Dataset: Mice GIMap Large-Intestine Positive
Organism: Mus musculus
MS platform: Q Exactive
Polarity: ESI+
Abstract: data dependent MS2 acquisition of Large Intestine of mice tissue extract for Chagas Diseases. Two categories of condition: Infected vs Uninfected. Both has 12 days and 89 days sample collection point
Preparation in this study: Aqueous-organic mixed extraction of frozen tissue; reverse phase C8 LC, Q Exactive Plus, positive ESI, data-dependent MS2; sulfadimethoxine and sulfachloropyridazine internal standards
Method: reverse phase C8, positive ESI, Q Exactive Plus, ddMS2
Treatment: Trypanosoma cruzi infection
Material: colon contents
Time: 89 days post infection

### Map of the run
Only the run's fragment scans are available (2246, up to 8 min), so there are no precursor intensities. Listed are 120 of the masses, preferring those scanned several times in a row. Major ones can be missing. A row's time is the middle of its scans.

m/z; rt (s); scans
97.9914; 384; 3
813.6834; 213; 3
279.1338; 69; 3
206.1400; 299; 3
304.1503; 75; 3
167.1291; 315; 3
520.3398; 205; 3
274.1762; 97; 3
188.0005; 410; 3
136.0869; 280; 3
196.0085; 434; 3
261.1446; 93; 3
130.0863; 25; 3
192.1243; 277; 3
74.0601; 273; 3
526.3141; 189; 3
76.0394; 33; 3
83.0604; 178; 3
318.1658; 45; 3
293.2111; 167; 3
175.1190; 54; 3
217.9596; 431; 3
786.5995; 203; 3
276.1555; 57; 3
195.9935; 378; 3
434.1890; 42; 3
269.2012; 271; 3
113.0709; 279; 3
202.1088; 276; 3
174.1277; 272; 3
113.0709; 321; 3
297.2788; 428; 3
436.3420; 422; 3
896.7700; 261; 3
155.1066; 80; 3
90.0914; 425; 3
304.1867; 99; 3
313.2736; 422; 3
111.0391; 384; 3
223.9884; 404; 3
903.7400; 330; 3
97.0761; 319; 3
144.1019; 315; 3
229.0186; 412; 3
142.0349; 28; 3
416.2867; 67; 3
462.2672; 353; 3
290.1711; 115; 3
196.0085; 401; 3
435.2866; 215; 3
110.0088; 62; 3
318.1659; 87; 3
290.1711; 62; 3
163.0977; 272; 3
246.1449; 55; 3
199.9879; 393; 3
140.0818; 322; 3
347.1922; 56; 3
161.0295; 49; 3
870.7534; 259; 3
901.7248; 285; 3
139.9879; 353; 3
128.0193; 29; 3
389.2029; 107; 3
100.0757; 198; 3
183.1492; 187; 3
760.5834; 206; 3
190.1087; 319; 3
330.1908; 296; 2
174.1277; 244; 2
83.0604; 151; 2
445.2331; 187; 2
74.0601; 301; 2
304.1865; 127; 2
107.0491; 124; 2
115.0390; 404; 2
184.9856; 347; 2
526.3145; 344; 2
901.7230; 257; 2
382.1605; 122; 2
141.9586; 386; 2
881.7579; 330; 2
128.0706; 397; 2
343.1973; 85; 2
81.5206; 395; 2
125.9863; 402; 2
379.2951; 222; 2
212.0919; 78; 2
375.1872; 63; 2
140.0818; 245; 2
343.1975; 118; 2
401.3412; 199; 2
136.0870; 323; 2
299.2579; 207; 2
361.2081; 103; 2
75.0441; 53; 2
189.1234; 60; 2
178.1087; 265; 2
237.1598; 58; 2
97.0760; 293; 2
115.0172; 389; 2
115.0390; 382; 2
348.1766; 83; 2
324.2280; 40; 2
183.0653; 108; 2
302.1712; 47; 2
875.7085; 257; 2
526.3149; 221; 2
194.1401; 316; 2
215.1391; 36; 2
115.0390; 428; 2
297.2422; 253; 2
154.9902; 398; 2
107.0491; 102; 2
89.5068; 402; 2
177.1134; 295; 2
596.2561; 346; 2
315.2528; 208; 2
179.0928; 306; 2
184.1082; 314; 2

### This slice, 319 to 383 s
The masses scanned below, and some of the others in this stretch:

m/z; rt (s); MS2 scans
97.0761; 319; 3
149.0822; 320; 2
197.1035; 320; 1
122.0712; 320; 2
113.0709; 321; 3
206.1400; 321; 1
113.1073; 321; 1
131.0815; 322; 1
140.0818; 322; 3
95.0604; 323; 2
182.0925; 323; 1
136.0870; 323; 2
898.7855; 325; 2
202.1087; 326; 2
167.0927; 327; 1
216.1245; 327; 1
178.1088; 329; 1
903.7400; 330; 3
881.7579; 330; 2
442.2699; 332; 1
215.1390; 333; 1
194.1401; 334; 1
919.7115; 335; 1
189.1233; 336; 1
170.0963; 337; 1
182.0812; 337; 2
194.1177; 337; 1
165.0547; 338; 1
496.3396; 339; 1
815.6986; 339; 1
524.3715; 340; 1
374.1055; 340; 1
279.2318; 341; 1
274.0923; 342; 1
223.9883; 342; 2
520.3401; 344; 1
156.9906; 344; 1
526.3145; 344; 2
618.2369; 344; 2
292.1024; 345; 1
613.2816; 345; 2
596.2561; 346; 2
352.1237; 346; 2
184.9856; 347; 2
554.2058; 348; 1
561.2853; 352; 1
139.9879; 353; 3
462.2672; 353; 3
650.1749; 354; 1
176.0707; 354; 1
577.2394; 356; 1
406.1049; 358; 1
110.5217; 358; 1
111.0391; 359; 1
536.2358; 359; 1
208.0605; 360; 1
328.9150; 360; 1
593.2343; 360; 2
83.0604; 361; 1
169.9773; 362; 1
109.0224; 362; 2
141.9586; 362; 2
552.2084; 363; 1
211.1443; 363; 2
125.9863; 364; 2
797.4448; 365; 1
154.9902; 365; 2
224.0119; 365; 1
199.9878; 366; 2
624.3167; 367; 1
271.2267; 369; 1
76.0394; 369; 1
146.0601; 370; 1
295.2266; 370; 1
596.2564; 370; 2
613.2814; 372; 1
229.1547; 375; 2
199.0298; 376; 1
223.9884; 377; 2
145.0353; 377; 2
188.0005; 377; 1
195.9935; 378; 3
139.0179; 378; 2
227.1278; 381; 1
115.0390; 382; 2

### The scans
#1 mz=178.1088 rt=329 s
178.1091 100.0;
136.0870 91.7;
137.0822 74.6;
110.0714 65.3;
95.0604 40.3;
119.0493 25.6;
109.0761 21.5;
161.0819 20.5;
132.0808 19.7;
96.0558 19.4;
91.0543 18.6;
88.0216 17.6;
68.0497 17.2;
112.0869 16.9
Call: Composition C8H12N5+; not identified further.
Peaks: 68.0497 C4H6N+ | 95.0604 C5H7N2+ | 96.0558 C4H6N3+ | 109.0761 C6H9N2+ | 110.0714 C5H8N3+ | 112.0869 C5H10N3+ | 136.0870 C7H10N3+ | 137.0822 C6H9N4+ | 161.0819 C8H9N4+ | 178.1091 C8H12N5+ precursor

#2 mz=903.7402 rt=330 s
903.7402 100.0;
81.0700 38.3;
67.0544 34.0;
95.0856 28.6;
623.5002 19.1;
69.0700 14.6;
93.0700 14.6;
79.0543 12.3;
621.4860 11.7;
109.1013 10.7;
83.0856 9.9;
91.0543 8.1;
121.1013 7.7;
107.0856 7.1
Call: Ion C57H100NaO6+, likely [M+Na]+ of C57H100O6; structure open.
Peaks: 67.0544 C5H7+ | 69.0700 C5H9+ | 79.0543 C6H7+ | 81.0700 C6H9+ | 83.0856 C6H11+ | 91.0543 C7H7+ | 93.0700 C7H9+ | 95.0856 C7H11+ | 107.0856 C8H11+ | 109.1013 C8H13+ | 121.1013 C9H13+ | 623.5002 C39H68NaO4+ | 903.7402 C57H100NaO6+ precursor

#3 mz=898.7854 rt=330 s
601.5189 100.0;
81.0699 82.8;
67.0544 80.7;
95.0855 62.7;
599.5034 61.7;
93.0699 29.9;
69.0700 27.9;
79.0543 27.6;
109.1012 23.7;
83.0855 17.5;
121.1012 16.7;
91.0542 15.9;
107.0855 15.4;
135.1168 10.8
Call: Elutes with scan 2, and the two masses fit one molecule, C57H100O6, as [M+Na]+ there and [M+NH4]+ here. [M+NH4]+ of TG 54:5, C57H100O6 (rule-based lipid annotation).
Peaks: 67.0544 C5H7+ | 69.0700 C5H9+ | 79.0543 C6H7+ | 81.0699 C6H9+ | 83.0855 C6H11+ | 91.0542 C7H7+ | 93.0699 C7H9+ | 95.0855 C7H11+ | 107.0855 C8H11+ | 109.1012 C8H13+ | 121.1012 C9H13+ | 135.1168 C10H15+ | 599.5034 C39H67O4+ | 601.5189 C39H69O4+

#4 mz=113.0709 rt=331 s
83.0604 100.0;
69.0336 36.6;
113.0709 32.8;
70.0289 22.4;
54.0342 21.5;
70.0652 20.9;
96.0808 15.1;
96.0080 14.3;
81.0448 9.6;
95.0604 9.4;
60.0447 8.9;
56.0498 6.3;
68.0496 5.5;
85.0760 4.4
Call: Ion C5H9N2O+, likely [M+H]+ of C5H8N2O; structure open.
Peaks: 54.0342 C3H4N+ | 56.0498 C3H6N+ | 60.0447 C2H6NO+ | 68.0496 C4H6N+ | 69.0336 C4H5O+ | 70.0289 C3H4NO+ | 70.0652 C4H8N+ | 81.0448 C4H5N2+ | 83.0604 C4H7N2+ | 85.0760 C4H9N2+ | 95.0604 C5H7N2+ | 113.0709 C5H9N2O+ precursor
Structure candidates for C5H8N2O [M+H]+, most likely first: 2H-pyrimidin-1-ylmethanol, OCN1C=CC=NC1 (0.13) | not listed (0.87)

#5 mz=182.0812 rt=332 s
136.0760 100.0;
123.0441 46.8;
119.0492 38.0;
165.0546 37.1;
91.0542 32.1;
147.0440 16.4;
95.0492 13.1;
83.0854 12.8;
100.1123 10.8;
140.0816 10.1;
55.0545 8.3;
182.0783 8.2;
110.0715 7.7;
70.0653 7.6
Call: Level 3: C9H11NO3 | [M+H]+ | Tyrosine or isomer | NC(Cc1ccc(O)cc1)C(=O)O.
Peaks: 91.0542 C7H7+ | 95.0492 C6H7O+ | 119.0492 C8H7O+ | 123.0441 C7H7O2+ | 136.0760 C8H10NO+ | 147.0440 C9H7O2+ | 165.0546 C9H9O3+

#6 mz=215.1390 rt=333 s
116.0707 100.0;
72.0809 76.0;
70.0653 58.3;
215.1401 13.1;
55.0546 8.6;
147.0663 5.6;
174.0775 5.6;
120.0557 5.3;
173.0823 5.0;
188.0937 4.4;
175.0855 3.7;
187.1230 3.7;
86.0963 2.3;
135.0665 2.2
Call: Tentative: Valylproline (C10H18N2O3, [M+H]+), CC(C)C(N)C(=O)N1CCCC1C(=O)O, or a close isomer.
Peaks: 55.0546 C4H7+ | 70.0653 C4H8N+ | 72.0809 C4H10N+ | 86.0963 C5H12N+ | 116.0707 C5H10NO2+ | 215.1401 C10H19N2O3+ precursor

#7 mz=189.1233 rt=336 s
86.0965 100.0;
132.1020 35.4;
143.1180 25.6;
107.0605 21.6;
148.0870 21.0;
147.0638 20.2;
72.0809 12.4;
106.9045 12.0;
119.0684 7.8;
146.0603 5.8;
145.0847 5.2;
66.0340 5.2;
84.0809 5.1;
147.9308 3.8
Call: Ion C8H17N2O3+, likely [M+H]+ of C8H16N2O3; structure open. Class: Carboxylic acids and derivatives.
Peaks: 66.0340 C4H4N+ | 72.0809 C4H10N+ | 84.0809 C5H10N+ | 86.0965 C5H12N+ | 107.0605 C6H7N2+ | 132.1020 C6H14NO2+ | 143.1180 C7H15N2O+
Structure candidates for C8H16N2O3 [M+H]+, most likely first: Gly-Leu, CC(C)CC(NC(=O)CN)C(=O)O (0.38) | 3-methyl-2-(methylcarbamoylamino)pentanoic acid, CCC(C)C(NC(=O)NC)C(=O)O (0.23) | Gly-Ile, CCC(C)C(NC(=O)CN)C(=O)O (0.07) | not listed (0.32)

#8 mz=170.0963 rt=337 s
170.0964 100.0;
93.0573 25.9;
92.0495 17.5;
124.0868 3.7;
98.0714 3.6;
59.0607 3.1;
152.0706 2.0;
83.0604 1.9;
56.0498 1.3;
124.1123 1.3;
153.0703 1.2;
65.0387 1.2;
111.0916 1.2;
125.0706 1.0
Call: Composition C12H12N+; not identified further. Class: Benzene and substituted derivatives.
Peaks: 56.0498 C3H6N+ | 65.0387 C5H5+ | 92.0495 C6H6N+ | 93.0573 C6H7N+• | 153.0703 C12H9+ | 170.0964 C12H12N+ precursor

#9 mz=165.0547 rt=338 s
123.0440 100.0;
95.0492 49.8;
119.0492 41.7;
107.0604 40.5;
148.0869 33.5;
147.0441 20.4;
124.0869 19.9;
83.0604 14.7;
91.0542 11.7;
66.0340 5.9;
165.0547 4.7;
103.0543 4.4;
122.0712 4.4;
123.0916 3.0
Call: Composition C9H9O3+; not identified further.
Peaks: 91.0542 C7H7+ | 95.0492 C6H7O+ | 103.0543 C8H7+ | 119.0492 C8H7O+ | 123.0440 C7H7O2+ | 147.0441 C9H7O2+ | 165.0547 C9H9O3+ precursor

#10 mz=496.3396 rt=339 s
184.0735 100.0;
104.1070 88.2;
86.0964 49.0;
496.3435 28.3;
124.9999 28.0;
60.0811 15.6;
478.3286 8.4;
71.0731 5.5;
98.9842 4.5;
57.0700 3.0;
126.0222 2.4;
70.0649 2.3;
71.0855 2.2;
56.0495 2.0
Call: Fragments are those of a lysophosphatidylcholine. Mass fits LPC 16:0, C24H50NO7P, as [M+H]+. The spectrum gives chain length, not branching or attachment site.
Peaks: 60.0811 C3H10N+ | 86.0964 C5H12N+ | 98.9842 H4O4P+ | 104.1070 C5H14NO+ | 124.9999 C2H6O4P+ | 184.0735 C5H15NO4P+ | 478.3286 C24H49NO6P+ | 496.3435 C24H51NO7P+ precursor

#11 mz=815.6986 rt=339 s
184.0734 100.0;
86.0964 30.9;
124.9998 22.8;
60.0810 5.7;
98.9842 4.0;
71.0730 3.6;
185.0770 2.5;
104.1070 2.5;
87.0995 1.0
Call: Lipid: SM 42:1;O2 (C47H95N2O6P, [M+H]+). Sum composition; the individual chains are not resolved.
Peaks: 60.0810 C3H10N+ | 86.0964 C5H12N+ | 98.9842 H4O4P+ | 124.9998 C2H6O4P+ | 184.0734 C5H15NO4P+

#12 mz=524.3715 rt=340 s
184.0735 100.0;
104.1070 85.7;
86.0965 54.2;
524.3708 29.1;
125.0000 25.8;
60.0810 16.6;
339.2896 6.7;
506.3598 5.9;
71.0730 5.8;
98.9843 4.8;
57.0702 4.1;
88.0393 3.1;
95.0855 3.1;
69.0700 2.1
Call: LPC 18:0, C26H54NO7P, [M+H]+; lysophosphatidylcholine by its class-specific fragments.
Peaks: 57.0702 C4H9+ | 60.0810 C3H10N+ | 86.0965 C5H12N+ | 98.9843 H4O4P+ | 104.1070 C5H14NO+ | 125.0000 C2H6O4P+ | 184.0735 C5H15NO4P+ | 339.2896 C21H39O3+ | 506.3598 C26H53NO6P+ | 524.3708 C26H55NO7P+ precursor

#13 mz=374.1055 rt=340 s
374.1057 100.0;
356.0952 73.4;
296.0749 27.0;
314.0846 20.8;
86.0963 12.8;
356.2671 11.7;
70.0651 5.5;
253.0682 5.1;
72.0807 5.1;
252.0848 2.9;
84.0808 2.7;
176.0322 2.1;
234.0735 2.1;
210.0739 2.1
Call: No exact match. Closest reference: N-acetylneuraminate, CC(=O)NC1C(O)CC(O)(C(=O)O)OC1C(O)C(O)CO ([M+Na]+ 332.0952), shifted by +42.0106 (+C2H2O). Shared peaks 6, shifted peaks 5. Likely C13H21NO10, observed as [M+Na]+. The link is tentative.
Peaks: 176.0322 C7H7NNaO3+ | 210.0739 C8H13NNaO4+ | 234.0735 C10H13NNaO4+ | 252.0848 C10H15NNaO5+ | 253.0682 C10H14NaO6+ | 296.0749 C11H15NNaO7+ | 314.0846 C11H17NNaO8+ | 356.0952 C13H19NNaO9+ | 374.1057 C13H21NNaO10+ precursor

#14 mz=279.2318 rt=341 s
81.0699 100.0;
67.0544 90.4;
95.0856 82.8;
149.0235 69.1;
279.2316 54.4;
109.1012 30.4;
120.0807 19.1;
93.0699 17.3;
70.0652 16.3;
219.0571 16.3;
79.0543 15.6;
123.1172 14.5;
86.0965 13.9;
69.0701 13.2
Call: The ion is best explained as C18H31O2+.
Peaks: 67.0544 C5H7+ | 69.0701 C5H9+ | 79.0543 C6H7+ | 81.0699 C6H9+ | 93.0699 C7H9+ | 95.0856 C7H11+ | 109.1012 C8H13+ | 123.1172 C9H15+ | 279.2316 C18H31O2+ precursor

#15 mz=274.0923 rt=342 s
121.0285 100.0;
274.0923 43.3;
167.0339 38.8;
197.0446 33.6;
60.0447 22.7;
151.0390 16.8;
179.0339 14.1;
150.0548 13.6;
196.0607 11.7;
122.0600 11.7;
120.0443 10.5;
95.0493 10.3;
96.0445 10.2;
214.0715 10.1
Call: Composition C11H16NO7+; not identified further.
Peaks: 60.0447 C2H6NO+ | 95.0493 C6H7O+ | 96.0445 C5H6NO+ | 120.0443 C7H6NO+ | 121.0285 C7H5O2+ | 122.0600 C7H8NO+ | 150.0548 C8H8NO2+ | 151.0390 C8H7O3+ | 167.0339 C8H7O4+ | 179.0339 C9H7O4+ | 196.0607 C9H10NO4+ | 197.0446 C9H9O5+ | 214.0715 C9H12NO5+ | 274.0923 C11H16NO7+ precursor

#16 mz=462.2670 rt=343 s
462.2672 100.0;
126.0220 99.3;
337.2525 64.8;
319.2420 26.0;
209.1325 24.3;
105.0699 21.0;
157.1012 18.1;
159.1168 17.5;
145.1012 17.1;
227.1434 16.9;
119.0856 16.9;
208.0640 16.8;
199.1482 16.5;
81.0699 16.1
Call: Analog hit: Taurocholic acid | CC(CCC(=O)NCCS(=O)(=O)O)C1CCC2C3C(O)CC4CC(O)CCC4(C)C3CC(O)C12C | [M+H-2H2O]+ | delta -18.0106 | -H2O. 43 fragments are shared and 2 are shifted. That gives C26H40NO4S+.
Peaks: 81.0699 C6H9+ | 105.0699 C8H9+ | 119.0856 C9H11+ | 126.0220 C2H8NO3S+ | 145.1012 C11H13+ | 157.1012 C12H13+ | 159.1168 C12H15+ | 199.1482 C15H19+ | 208.0640 C7H14NO4S+ | 209.1325 C16H17+ | 319.2420 C24H31+ | 337.2525 C24H33O+ | 462.2672 C26H40NO4S+ precursor

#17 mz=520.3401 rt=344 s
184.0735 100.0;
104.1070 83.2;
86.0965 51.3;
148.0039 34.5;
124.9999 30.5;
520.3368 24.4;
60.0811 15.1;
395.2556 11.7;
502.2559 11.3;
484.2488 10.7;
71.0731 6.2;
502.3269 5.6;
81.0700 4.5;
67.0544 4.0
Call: [M+H]+ of LPC 18:2, C26H50NO7P (rule-based lipid annotation). Double-bond position and branching are not determined.
Peaks: 60.0811 C3H10N+ | 81.0700 C6H9+ | 86.0965 C5H12N+ | 104.1070 C5H14NO+ | 124.9999 C2H6O4P+ | 184.0735 C5H15NO4P+ | 395.2556 C19H40O6P+ | 520.3368 C26H51NO7P+ precursor

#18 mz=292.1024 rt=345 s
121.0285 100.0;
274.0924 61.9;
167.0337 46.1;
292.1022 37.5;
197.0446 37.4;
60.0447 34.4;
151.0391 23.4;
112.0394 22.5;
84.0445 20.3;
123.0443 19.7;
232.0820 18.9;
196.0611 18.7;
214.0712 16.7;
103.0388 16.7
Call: Composition C11H18NO8+; not identified further.
Peaks: 60.0447 C2H6NO+ | 84.0445 C4H6NO+ | 103.0388 C4H7O3+ | 112.0394 C5H6NO2+ | 121.0285 C7H5O2+ | 123.0443 C7H7O2+ | 151.0391 C8H7O3+ | 167.0337 C8H7O4+ | 196.0611 C9H10NO4+ | 197.0446 C9H9O5+ | 214.0712 C9H12NO5+ | 232.0820 C9H14NO6+ | 274.0924 C11H16NO7+ | 292.1022 C11H18NO8+ precursor

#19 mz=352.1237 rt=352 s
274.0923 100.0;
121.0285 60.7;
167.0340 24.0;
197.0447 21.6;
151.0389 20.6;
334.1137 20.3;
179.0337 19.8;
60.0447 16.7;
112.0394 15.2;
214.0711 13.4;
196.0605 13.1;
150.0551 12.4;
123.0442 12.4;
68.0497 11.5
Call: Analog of Aceneuramic acid (CC(=O)NC(C(O)CC(=O)C(=O)O)C(O)C(O)C(O)CO); mass difference +42.0106, +C2H2O. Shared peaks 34, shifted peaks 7. That gives C13H21NO10 ([M+H]+).
Peaks: 60.0447 C2H6NO+ | 68.0497 C4H6N+ | 112.0394 C5H6NO2+ | 121.0285 C7H5O2+ | 123.0442 C7H7O2+ | 150.0551 C8H8NO2+ | 151.0389 C8H7O3+ | 167.0340 C8H7O4+ | 179.0337 C9H7O4+ | 214.0711 C9H12NO5+ | 274.0923 C11H16NO7+ | 334.1137 C13H20NO9+

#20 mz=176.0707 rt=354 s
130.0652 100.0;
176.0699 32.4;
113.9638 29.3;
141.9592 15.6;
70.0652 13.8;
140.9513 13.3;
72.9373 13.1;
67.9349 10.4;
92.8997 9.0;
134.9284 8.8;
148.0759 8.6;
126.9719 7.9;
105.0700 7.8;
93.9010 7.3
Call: Ion C10H10NO2+, likely [M+H]+ of C10H9NO2; structure open.
Peaks: 105.0700 C8H9+ | 130.0652 C9H8N+ | 148.0759 C9H10NO+ | 176.0699 C10H10NO2+ precursor

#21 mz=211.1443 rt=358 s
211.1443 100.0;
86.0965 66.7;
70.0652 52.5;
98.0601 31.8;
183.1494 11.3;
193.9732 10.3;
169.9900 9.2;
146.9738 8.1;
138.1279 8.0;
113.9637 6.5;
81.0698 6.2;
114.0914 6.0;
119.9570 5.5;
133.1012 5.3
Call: Formula C11H18N2O2, ion [M+H]+. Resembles Cyclo(proline-leucine) (CC(C)CC1NC(=O)C2CCCN2C1=O) but not peak for peak; possibly an isomer.
Peaks: 70.0652 C4H8N+ | 86.0965 C5H12N+ | 98.0601 C5H8NO+ | 114.0914 C6H12NO+ | 138.1279 C9H16N+ | 183.1494 C10H19N2O+ | 211.1443 C11H19N2O2+ precursor

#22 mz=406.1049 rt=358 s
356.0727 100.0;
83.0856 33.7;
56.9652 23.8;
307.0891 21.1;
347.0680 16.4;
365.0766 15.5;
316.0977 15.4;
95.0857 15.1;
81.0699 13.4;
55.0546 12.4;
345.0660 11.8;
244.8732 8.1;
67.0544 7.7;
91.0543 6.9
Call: Fragments with one fitting formula: 95.0857 C7H11+, 91.0543 C7H7+, 83.0856 C6H11+, 81.0699 C6H9+, 67.0544 C5H7+, 55.0546 C4H7+.

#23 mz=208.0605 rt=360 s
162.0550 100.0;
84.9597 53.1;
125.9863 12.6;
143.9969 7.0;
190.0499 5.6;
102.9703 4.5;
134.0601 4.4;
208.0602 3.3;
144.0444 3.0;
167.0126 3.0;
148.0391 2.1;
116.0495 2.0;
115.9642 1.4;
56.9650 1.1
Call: Ion C10H10NO4+, likely [M+H]+ of C10H9NO4; structure open.
Peaks: 134.0601 C8H8NO+ | 162.0550 C9H8NO2+ | 190.0499 C10H8NO3+ | 208.0602 C10H10NO4+ precursor
Structure candidates for C10H9NO4 [M+H]+, most likely first: 2-(6-hydroxy-2-oxo-1,3-dihydroindol-3-yl)acetic acid, O=C(O)CC1C(=O)Nc2cc(O)ccc21 (0.09) | 2-(7-hydroxy-2-oxo-1,3-dihydroindol-3-yl)acetic acid, O=C(O)CC1C(=O)Nc2c(O)cccc21 (0.06) | 2-(5-hydroxy-2-oxo-1,3-dihydroindol-3-yl)acetic acid, O=C(O)CC1C(=O)Nc2ccc(O)cc21 (in silico) (0.04) | 2-(5,6-dihydroxy-1H-indol-3-yl)acetic acid, O=C(O)Cc1c[nH]c2cc(O)c(O)cc12 (0.03) | not listed (0.78)

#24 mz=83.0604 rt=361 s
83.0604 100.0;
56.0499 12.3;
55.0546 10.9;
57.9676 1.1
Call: Ion C4H7N2+, likely [M+H]+ of C4H6N2; structure open.
Peaks: 56.0499 C3H6N+ | 83.0604 C4H7N2+ precursor
Structure candidates for C4H6N2 [M+H]+, most likely first: Fomepizole, Cc1cn[nH]c1 (0.26) | 2-Methylimidazole, Cc1ncc[nH]1 (0.05) | 4-methylimidazole, Cc1cnc[nH]1 (0.05) | not listed (0.64)

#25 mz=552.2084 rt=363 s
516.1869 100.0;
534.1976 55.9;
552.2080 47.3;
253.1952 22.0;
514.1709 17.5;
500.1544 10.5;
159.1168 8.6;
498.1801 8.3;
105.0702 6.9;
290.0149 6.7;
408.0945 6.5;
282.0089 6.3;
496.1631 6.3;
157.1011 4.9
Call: Level 4: C26H34NO12+.
Peaks: 105.0702 C8H9+ | 157.1011 C12H13+ | 159.1168 C12H15+ | 253.1952 C19H25+ | 282.0089 C7H8NO11+ | 290.0149 C9H8NO10+ | 500.1544 C25H26NO10+ | 516.1869 C26H30NO10+ | 534.1976 C26H32NO11+ | 552.2080 C26H34NO12+ precursor

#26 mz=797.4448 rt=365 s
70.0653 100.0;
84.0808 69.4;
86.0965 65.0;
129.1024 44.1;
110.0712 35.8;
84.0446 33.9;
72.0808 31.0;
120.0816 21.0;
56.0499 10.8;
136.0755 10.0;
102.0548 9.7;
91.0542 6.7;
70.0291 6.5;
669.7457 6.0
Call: Fragments with one fitting formula: 136.0755 C8H10NO+, 129.1024 C6H13N2O+, 110.0712 C5H8N3+, 102.0548 C4H8NO2+, 91.0542 C7H7+, 86.0965 C5H12N+, 84.0808 C5H10N+, 84.0446 C4H6NO+, 72.0808 C4H10N+, 70.0653 C4H8N+, 70.0291 C3H4NO+, 56.0499 C3H6N+. Commonly read as 110.0712 (histidine immonium), 86.0965 (leucine or isoleucine immonium), 84.0808 (lysine or pipecolate immonium), though other structures fit.

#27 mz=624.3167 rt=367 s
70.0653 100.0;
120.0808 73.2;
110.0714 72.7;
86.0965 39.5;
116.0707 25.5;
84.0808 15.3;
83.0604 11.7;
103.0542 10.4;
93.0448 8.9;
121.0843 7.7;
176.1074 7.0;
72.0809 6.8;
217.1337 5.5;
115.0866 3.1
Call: Fragments with one fitting formula: 120.0808 C8H10N+, 116.0707 C5H10NO2+, 110.0714 C5H8N3+, 103.0542 C8H7+, 93.0448 C5H5N2+, 86.0965 C5H12N+, 84.0808 C5H10N+, 83.0604 C4H7N2+, 72.0809 C4H10N+, 70.0653 C4H8N+. Commonly read as 120.0808 (phenylalanine immonium), 110.0714 (histidine immonium), 86.0965 (leucine or isoleucine immonium), though other structures fit.

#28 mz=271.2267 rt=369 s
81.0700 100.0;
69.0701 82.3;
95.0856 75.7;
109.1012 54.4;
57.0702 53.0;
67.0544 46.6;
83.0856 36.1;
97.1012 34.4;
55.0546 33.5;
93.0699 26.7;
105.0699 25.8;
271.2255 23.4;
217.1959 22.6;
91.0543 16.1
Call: The ion is best explained as C16H31O3+.
Peaks: 55.0546 C4H7+ | 57.0702 C4H9+ | 67.0544 C5H7+ | 69.0701 C5H9+ | 81.0700 C6H9+ | 83.0856 C6H11+ | 91.0543 C7H7+ | 93.0699 C7H9+ | 95.0856 C7H11+ | 97.1012 C7H13+ | 105.0699 C8H9+ | 109.1012 C8H13+ | 217.1959 C16H25+ | 271.2255 C16H31O3+ precursor

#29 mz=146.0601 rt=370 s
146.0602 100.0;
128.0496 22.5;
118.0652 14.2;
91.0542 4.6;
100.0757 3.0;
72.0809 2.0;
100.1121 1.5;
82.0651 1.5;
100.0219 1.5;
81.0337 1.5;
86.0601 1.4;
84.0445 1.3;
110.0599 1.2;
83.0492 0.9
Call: Composition C9H8NO+; not identified further.
Peaks: 81.0337 C5H5O+ | 91.0542 C7H7+ | 118.0652 C8H8N+ | 128.0496 C9H6N+ | 146.0602 C9H8NO+ precursor

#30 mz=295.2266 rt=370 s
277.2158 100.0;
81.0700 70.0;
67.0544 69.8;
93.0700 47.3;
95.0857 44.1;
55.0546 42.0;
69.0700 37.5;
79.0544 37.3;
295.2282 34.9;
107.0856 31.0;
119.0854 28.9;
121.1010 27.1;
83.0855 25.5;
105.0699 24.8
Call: Composition C18H31O3+; not identified further.
Peaks: 55.0546 C4H7+ | 67.0544 C5H7+ | 69.0700 C5H9+ | 79.0544 C6H7+ | 81.0700 C6H9+ | 83.0855 C6H11+ | 93.0700 C7H9+ | 95.0857 C7H11+ | 105.0699 C8H9+ | 107.0856 C8H11+ | 119.0854 C9H11+ | 121.1010 C9H13+ | 277.2158 C18H29O2+ | 295.2282 C18H31O3+ precursor

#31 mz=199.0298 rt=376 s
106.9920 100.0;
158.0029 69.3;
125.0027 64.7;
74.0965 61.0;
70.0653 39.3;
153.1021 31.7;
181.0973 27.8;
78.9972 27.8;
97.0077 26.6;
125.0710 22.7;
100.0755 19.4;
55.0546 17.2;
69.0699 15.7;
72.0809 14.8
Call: Not annotated.

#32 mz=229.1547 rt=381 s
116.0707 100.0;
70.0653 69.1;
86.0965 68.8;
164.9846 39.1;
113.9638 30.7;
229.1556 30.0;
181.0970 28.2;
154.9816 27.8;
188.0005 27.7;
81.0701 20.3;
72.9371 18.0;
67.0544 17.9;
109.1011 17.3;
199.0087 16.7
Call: Ion C11H21N2O3+, likely [M+H]+ of C11H20N2O3; structure open.
Peaks: 67.0544 C5H7+ | 70.0653 C4H8N+ | 81.0701 C6H9+ | 86.0965 C5H12N+ | 109.1011 C8H13+ | 116.0707 C5H10NO2+ | 181.0970 C9H13N2O2+ | 229.1556 C11H21N2O3+ precursor
Structure candidates for C11H20N2O3 [M+H]+, most likely first: Leucylproline, CC(C)CC(N)C(=O)N1CCCC1C(=O)O (0.22) | H-Ile-Pro-OH, CCC(C)C(N)C(=O)N1CCCC1C(=O)O (0.12) | not listed (0.66)

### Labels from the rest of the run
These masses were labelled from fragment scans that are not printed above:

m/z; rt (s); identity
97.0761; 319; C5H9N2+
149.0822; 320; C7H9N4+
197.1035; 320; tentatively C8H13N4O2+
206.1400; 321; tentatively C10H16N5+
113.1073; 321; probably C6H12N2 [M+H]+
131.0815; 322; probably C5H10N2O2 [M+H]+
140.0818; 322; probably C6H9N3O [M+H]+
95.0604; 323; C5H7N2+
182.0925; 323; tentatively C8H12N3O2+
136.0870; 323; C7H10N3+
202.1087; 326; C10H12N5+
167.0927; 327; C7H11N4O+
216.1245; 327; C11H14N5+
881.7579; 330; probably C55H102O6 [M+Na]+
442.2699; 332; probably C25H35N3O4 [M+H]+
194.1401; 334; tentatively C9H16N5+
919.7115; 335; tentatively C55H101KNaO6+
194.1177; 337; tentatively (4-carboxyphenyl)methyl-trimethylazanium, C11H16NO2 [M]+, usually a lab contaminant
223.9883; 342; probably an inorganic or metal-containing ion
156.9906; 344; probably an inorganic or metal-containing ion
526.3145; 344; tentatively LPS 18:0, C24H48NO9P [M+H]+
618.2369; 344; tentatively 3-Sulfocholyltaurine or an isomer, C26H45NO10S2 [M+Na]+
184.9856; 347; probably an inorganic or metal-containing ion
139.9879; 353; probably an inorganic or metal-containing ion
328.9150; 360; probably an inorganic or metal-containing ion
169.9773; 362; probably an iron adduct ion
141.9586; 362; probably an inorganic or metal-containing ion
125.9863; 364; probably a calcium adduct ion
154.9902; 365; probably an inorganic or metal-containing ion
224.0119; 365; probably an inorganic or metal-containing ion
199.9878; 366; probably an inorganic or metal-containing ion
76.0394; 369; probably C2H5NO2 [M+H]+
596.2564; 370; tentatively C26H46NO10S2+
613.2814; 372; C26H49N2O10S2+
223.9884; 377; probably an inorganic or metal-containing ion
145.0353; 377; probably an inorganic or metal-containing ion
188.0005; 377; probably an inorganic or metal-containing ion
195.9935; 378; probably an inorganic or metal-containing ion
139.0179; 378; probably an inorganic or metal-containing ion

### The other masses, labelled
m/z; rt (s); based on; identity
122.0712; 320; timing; probably [M+H-H2O]+ of the molecule that gives 140.0818 (C6H9N3O)
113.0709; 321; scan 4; probably C5H8N2O [M+H]+
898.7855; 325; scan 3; TG 54:5, C57H100O6 [M+NH4]+
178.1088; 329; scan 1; C8H12N5+
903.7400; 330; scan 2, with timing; probably [M+Na]+ of the molecule that gives 898.7855 (TG 54:5)
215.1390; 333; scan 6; tentatively Valylproline or an isomer, C10H18N2O3 [M+H]+
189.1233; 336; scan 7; probably C8H16N2O3 [M+H]+
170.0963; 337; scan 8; C12H12N+
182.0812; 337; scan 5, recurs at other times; tentatively Tyrosine or an isomer, C9H11NO3 [M+H]+ (perhaps background, or a peak's tail)
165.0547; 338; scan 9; C9H9O3+
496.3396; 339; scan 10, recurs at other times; LPC 16:0, C24H50NO7P [M+H]+ (perhaps background, or a peak's tail)
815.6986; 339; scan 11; SM 42:1;O2, C47H95N2O6P [M+H]+
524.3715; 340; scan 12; LPC 18:0, C26H54NO7P [M+H]+
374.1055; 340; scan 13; probably C13H21NO10 [M+Na]+
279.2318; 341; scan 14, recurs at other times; C18H31O2+ (perhaps background, or a peak's tail)
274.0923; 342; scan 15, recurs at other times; C11H16NO7+ (perhaps background, or a peak's tail)
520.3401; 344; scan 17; LPC 18:2, C26H50NO7P [M+H]+
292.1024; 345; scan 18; C11H18NO8+
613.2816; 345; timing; probably [M+NH4]+ of the molecule that gives 618.2369 (tentatively 3-Sulfocholyltaurine or an isomer)
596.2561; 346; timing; probably [M+H]+ of the molecule that gives 618.2369 (tentatively 3-Sulfocholyltaurine or an isomer)
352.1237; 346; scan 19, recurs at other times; probably C13H21NO10 [M+H]+ (perhaps background, or a peak's tail)
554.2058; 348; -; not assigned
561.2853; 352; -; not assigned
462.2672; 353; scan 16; C26H40NO4S+
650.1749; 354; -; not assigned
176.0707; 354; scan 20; probably C10H9NO2 [M+H]+
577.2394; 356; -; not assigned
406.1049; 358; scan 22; not assigned
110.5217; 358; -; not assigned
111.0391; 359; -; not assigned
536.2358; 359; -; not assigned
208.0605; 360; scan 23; probably C10H9NO4 [M+H]+
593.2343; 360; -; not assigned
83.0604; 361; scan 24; probably C4H6N2 [M+H]+
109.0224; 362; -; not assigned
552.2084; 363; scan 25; C26H34NO12+
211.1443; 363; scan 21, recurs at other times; tentatively Cyclo(proline-leucine) or an isomer, C11H18N2O2 [M+H]+ (perhaps background, or a peak's tail)
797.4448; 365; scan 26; not assigned
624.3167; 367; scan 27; not assigned
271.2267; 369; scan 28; C16H31O3+
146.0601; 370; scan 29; C9H8NO+
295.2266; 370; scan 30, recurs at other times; C18H31O3+ (perhaps background, or a peak's tail)
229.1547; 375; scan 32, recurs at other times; probably C11H20N2O3 [M+H]+ (perhaps background, or a peak's tail)
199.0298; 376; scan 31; not assigned
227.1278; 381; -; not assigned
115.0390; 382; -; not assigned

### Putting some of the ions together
- At 322 s, 2 masses probably come from one molecule, C6H9N3O: 140.0818 [M+H]+ and 122.0712 [M+H-H2O]+.
- At 325 s, 2 masses probably come from one molecule, TG 54:5 (C57H100O6): 898.7855 [M+NH4]+ and 903.7400 [M+Na]+.
- At 344 s, 3 masses probably come from one molecule, tentatively 3-Sulfocholyltaurine or an isomer (C26H45NO10S2): 618.2369 [M+Na]+, 596.2561 [M+H]+ and 613.2816 [M+NH4]+.